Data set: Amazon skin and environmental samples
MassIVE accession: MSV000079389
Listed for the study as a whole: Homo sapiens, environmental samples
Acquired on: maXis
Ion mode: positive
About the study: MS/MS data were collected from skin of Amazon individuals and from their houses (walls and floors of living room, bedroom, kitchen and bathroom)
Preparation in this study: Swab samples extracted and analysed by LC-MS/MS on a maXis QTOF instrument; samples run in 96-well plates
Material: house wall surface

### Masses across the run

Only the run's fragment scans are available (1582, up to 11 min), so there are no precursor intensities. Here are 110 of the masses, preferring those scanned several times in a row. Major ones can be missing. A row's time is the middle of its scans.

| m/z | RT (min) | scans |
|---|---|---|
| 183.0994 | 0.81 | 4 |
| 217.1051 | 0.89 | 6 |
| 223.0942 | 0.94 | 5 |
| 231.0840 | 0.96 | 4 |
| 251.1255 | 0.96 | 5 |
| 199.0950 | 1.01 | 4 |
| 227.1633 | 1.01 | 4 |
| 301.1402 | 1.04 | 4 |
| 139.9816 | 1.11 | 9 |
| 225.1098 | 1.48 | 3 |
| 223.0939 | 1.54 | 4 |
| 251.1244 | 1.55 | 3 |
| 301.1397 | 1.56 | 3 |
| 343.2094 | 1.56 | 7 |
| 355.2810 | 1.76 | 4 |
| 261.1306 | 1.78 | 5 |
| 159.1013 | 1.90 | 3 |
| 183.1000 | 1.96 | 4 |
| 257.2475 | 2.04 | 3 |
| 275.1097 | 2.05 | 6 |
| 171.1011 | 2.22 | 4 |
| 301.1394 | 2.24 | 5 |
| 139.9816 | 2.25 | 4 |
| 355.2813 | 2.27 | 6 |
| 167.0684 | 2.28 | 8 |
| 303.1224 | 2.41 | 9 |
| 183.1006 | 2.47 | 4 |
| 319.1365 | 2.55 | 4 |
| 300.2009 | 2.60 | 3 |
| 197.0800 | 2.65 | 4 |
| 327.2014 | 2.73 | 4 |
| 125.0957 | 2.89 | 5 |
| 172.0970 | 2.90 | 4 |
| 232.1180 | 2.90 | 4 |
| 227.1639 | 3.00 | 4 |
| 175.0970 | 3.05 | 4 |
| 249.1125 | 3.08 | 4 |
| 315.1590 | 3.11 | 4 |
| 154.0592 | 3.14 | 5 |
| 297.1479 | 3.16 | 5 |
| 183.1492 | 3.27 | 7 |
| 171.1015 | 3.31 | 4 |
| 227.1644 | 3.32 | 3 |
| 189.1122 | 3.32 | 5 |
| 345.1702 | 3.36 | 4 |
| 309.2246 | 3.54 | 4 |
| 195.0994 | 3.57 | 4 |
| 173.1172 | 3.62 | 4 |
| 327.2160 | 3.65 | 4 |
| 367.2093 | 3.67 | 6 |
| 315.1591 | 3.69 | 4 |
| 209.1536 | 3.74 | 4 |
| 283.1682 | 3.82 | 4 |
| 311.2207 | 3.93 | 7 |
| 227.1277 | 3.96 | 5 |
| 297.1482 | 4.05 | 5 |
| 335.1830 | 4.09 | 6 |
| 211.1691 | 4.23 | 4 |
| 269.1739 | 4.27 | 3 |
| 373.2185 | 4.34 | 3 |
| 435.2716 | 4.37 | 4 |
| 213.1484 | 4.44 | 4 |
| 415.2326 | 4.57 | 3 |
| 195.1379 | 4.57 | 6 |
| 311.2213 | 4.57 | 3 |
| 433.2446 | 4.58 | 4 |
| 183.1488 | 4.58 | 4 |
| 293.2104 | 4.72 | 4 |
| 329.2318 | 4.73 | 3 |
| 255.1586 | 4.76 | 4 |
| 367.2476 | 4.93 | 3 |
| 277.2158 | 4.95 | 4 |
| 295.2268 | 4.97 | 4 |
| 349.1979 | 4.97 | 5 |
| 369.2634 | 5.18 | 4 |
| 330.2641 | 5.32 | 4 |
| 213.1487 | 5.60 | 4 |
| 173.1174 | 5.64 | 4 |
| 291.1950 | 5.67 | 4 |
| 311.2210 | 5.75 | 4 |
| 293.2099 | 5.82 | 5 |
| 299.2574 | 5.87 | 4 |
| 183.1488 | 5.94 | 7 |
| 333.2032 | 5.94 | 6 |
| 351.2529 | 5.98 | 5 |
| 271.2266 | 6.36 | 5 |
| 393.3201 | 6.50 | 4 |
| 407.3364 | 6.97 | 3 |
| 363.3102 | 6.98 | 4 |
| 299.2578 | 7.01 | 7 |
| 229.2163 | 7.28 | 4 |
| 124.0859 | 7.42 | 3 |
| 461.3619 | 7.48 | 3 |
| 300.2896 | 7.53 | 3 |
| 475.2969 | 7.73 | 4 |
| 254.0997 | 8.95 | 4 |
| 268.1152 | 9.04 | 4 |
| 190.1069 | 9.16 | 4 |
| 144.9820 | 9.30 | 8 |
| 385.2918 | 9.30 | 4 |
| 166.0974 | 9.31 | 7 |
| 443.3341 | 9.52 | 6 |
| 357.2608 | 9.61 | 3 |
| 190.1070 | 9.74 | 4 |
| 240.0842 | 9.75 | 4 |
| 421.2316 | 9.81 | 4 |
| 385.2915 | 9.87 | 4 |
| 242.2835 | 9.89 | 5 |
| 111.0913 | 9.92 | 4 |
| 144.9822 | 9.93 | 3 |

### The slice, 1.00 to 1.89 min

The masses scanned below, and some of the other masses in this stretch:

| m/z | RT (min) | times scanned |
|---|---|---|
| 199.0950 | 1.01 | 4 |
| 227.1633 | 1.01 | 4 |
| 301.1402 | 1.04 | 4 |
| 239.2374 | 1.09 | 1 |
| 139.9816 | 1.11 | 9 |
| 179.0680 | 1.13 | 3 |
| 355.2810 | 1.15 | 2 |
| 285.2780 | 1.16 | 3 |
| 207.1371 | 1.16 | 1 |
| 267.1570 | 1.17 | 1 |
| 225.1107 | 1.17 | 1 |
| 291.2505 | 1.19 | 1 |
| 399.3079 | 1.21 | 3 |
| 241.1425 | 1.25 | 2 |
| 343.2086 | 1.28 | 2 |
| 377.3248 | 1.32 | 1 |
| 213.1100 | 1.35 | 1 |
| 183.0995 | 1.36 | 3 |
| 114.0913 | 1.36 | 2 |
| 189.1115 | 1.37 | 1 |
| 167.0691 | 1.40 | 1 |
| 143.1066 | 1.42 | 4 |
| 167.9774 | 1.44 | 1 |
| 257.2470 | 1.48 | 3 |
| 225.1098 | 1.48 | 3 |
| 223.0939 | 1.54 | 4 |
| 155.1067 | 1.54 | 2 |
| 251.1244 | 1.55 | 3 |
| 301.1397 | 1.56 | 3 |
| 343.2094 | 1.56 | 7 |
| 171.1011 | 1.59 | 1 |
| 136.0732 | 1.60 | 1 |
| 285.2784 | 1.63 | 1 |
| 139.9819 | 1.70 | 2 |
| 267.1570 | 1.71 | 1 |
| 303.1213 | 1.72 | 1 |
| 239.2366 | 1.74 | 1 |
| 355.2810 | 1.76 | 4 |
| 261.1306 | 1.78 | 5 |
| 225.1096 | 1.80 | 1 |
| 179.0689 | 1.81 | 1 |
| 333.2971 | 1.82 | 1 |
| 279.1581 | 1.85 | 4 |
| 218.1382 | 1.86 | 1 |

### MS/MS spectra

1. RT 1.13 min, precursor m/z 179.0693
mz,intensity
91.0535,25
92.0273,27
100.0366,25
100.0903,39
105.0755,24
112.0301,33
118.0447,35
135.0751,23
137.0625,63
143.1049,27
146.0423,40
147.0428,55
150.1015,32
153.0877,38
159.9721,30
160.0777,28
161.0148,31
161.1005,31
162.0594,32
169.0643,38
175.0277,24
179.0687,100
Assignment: Ion formula probably C8H12NaO3+. Another ion of the same compound would help confirm this. Much of the strong signal is not assigned to this ion.

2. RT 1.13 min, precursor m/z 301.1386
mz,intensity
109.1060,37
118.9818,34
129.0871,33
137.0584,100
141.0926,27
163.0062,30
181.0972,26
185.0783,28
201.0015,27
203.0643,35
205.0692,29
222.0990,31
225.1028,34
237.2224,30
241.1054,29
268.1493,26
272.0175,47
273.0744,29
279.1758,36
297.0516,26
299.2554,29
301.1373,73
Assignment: Ion formula probably C13H21N2O6+. This spectrum alone may not be enough to confirm it. Much of the strong signal is not assigned to this ion.

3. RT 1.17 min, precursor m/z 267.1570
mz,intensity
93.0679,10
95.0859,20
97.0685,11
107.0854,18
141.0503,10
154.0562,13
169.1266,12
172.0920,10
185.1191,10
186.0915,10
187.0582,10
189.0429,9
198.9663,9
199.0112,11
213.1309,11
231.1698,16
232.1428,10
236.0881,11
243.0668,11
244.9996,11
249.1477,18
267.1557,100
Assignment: Ion formula probably C13H24NaO4+.

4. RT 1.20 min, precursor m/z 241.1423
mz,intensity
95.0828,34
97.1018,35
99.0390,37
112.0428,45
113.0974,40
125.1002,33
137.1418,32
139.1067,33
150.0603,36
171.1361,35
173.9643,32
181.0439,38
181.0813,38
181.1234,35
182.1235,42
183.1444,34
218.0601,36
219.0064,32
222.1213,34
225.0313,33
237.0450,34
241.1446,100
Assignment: Ion formula probably C13H21O4+. A better scan would help confirm this. Much of the strong signal is not assigned to this ion.

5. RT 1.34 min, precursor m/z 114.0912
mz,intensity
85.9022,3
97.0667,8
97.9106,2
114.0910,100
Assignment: Composition C6H12NO+; not identified further.

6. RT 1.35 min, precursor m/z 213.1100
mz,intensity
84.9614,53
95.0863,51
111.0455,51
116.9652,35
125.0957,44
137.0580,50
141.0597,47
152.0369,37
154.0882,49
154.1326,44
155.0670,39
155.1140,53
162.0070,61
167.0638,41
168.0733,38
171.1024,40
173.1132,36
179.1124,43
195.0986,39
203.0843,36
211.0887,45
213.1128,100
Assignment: Precursor loses H2O to 195.0986. Small ions: 171.1024 C9H15O3+.

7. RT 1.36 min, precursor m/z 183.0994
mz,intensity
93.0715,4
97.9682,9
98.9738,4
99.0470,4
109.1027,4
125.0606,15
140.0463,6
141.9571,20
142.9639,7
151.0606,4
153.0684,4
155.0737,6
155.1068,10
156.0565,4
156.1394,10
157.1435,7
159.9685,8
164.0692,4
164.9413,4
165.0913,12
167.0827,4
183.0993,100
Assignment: Ion formula probably C6H11N6O+. A better scan would help confirm this.

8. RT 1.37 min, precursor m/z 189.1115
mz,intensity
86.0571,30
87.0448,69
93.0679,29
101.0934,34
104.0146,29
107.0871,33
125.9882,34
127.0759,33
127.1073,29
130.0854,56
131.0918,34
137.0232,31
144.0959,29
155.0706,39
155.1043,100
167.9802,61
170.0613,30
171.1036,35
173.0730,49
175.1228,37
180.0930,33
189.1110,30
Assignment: Ion formula probably C9H17O4+. A better scan would help confirm this. Much of the strong signal is not assigned to this ion.

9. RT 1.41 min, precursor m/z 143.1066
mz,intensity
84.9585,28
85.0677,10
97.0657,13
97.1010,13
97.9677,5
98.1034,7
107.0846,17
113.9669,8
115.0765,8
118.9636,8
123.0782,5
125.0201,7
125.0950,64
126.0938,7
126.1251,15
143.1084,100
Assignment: Precursor loses H2O to 125.0950, 2 H2O to 107.0846, CH2O2 to 97.1010, C2H6O to 97.0657. Small ions: 97.1010 C7H13+, 97.0657 C6H9O+.

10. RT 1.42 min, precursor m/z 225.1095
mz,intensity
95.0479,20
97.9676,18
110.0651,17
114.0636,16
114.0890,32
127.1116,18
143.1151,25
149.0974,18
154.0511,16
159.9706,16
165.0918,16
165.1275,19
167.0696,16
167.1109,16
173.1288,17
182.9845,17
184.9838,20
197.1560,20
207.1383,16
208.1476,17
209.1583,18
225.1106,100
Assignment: Ion formula probably C10H18NaO4+. This spectrum alone may not be enough to confirm it. Much of the strong signal is not assigned to this ion.

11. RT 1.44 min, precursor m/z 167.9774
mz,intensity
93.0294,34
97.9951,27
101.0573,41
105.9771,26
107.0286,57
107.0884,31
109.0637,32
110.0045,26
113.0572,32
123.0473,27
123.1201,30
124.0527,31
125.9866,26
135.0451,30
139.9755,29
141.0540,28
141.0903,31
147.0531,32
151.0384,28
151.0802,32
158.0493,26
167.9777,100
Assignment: No annotation.

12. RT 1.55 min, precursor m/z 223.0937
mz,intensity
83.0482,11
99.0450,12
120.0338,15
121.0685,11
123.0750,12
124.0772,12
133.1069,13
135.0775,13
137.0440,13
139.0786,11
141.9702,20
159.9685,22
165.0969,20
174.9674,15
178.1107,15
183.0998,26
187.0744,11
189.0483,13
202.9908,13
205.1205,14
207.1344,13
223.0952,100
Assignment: Ion formula probably C10H16NaO4+. A better scan would help confirm this. Much of the strong signal is not assigned to this ion.

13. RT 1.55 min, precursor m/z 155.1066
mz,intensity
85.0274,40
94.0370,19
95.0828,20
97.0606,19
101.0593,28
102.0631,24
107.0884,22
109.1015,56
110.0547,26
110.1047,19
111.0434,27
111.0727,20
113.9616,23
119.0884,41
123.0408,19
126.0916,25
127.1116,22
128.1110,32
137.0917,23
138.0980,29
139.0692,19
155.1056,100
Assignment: Composition C9H15O2+; not identified further.

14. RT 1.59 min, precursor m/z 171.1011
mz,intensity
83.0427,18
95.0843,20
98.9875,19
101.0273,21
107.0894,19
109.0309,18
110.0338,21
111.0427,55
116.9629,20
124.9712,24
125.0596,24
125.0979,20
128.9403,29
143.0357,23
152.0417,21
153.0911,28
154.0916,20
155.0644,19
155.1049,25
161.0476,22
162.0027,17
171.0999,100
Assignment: Precursor loses H2O to 153.0911, C2H6O to 125.0596.

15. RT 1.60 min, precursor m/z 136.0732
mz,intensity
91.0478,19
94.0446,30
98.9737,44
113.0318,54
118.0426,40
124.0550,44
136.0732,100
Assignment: Ion formula probably C6H11NNaO+. A better scan would help confirm this.

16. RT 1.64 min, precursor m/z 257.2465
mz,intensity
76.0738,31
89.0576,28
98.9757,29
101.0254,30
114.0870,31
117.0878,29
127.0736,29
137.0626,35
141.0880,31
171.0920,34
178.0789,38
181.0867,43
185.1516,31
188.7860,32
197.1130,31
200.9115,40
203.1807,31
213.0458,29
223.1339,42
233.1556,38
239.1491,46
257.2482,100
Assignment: Ion formula probably C16H33O2+. A better scan would help confirm this. Much of the strong signal is not assigned to this ion.

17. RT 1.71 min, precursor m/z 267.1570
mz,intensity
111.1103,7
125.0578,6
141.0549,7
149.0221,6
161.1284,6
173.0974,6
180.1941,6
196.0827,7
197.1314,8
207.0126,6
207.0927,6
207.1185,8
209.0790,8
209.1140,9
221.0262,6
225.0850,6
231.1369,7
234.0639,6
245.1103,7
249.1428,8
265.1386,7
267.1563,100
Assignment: Ion formula probably C13H24NaO4+.

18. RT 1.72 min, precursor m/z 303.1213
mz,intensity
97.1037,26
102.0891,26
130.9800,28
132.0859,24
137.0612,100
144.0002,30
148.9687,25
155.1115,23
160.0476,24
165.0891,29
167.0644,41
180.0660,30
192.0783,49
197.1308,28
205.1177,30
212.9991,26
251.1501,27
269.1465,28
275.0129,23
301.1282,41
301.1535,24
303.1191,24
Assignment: Ion formula probably C15H20NaO5+. Much of the strong signal is not assigned to this ion.

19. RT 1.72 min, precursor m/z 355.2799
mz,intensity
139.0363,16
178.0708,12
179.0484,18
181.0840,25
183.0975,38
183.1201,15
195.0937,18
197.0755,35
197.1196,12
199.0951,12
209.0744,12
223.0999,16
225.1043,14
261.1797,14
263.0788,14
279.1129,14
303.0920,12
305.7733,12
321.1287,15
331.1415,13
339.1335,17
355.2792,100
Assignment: Unassigned.

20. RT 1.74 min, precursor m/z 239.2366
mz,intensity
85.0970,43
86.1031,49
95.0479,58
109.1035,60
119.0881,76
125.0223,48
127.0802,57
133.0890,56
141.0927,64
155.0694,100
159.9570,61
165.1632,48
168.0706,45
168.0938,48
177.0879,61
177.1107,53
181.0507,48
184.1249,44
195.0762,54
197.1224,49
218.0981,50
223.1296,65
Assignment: Ion formula probably C16H31O+. A better scan would help confirm this. Much of the strong signal is not assigned to this ion.

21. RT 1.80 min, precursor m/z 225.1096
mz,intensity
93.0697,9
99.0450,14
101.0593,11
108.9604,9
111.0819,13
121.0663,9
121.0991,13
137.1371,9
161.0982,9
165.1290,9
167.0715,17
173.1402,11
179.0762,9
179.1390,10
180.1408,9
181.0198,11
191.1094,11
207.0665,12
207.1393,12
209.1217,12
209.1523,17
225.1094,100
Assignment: Ion formula probably C10H18NaO4+. A better scan would help confirm this.

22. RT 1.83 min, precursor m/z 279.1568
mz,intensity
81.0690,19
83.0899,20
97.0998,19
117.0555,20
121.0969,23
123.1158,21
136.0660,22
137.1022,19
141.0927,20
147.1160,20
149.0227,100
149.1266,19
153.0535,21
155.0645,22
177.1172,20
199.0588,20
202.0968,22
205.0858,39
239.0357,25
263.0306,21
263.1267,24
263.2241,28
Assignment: Ion formula probably C14H24NaO4+. Much of the strong signal is not assigned to this ion.

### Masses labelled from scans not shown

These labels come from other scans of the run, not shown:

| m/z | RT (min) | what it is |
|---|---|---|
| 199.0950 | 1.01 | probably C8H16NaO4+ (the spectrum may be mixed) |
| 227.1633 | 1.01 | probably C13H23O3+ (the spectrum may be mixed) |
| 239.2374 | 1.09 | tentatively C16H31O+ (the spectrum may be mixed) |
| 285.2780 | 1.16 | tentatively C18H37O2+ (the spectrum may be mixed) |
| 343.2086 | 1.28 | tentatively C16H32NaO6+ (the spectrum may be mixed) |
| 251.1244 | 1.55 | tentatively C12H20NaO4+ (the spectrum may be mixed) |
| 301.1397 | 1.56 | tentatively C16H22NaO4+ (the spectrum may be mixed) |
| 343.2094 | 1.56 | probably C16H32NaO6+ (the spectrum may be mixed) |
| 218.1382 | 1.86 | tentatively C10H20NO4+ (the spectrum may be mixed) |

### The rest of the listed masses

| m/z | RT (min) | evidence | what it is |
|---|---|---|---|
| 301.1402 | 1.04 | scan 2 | tentatively C13H21N2O6+ (the spectrum may be mixed) |
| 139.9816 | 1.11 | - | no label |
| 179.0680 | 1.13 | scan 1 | tentatively C8H12NaO3+ (the spectrum may be mixed) |
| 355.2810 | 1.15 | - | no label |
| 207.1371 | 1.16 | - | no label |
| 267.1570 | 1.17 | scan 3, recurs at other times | tentatively C13H24NaO4+ (perhaps background, or a peak's tail) |
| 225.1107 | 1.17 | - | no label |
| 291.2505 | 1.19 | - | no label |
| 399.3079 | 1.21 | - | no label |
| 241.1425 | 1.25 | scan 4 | tentatively C13H21O4+ (the spectrum may be mixed) |
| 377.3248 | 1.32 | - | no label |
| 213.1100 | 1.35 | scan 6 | no label |
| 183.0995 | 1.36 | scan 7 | tentatively C6H11N6O+ |
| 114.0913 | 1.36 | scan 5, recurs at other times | probably C6H12NO+ (perhaps background, or a peak's tail) |
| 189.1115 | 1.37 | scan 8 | tentatively C9H17O4+ (the spectrum may be mixed) |
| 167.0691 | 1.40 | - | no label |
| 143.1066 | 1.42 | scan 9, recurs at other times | no label (perhaps background, or a peak's tail) |
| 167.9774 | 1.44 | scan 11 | no label |
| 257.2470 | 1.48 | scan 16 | tentatively C16H33O2+ (the spectrum may be mixed) |
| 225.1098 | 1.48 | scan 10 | tentatively C10H18NaO4+ (the spectrum may be mixed) |
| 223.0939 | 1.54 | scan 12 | tentatively C10H16NaO4+ (the spectrum may be mixed) |
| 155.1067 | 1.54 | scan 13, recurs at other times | probably C9H15O2+ (perhaps background, or a peak's tail) |
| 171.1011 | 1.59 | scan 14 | no label |
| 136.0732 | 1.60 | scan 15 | tentatively C6H11NNaO+ |
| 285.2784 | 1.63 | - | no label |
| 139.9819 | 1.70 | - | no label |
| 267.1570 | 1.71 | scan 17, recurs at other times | tentatively C13H24NaO4+ (perhaps background, or a peak's tail) |
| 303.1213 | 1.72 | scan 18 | tentatively C15H20NaO5+ (the spectrum may be mixed) |
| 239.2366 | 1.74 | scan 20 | tentatively C16H31O+ (the spectrum may be mixed) |
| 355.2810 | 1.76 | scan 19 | no label |
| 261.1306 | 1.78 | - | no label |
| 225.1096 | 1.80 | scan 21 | tentatively C10H18NaO4+ |
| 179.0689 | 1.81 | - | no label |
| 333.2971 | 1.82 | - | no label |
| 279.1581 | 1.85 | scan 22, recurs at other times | tentatively C14H24NaO4+ (the spectrum may be mixed) (perhaps background, or a peak's tail) |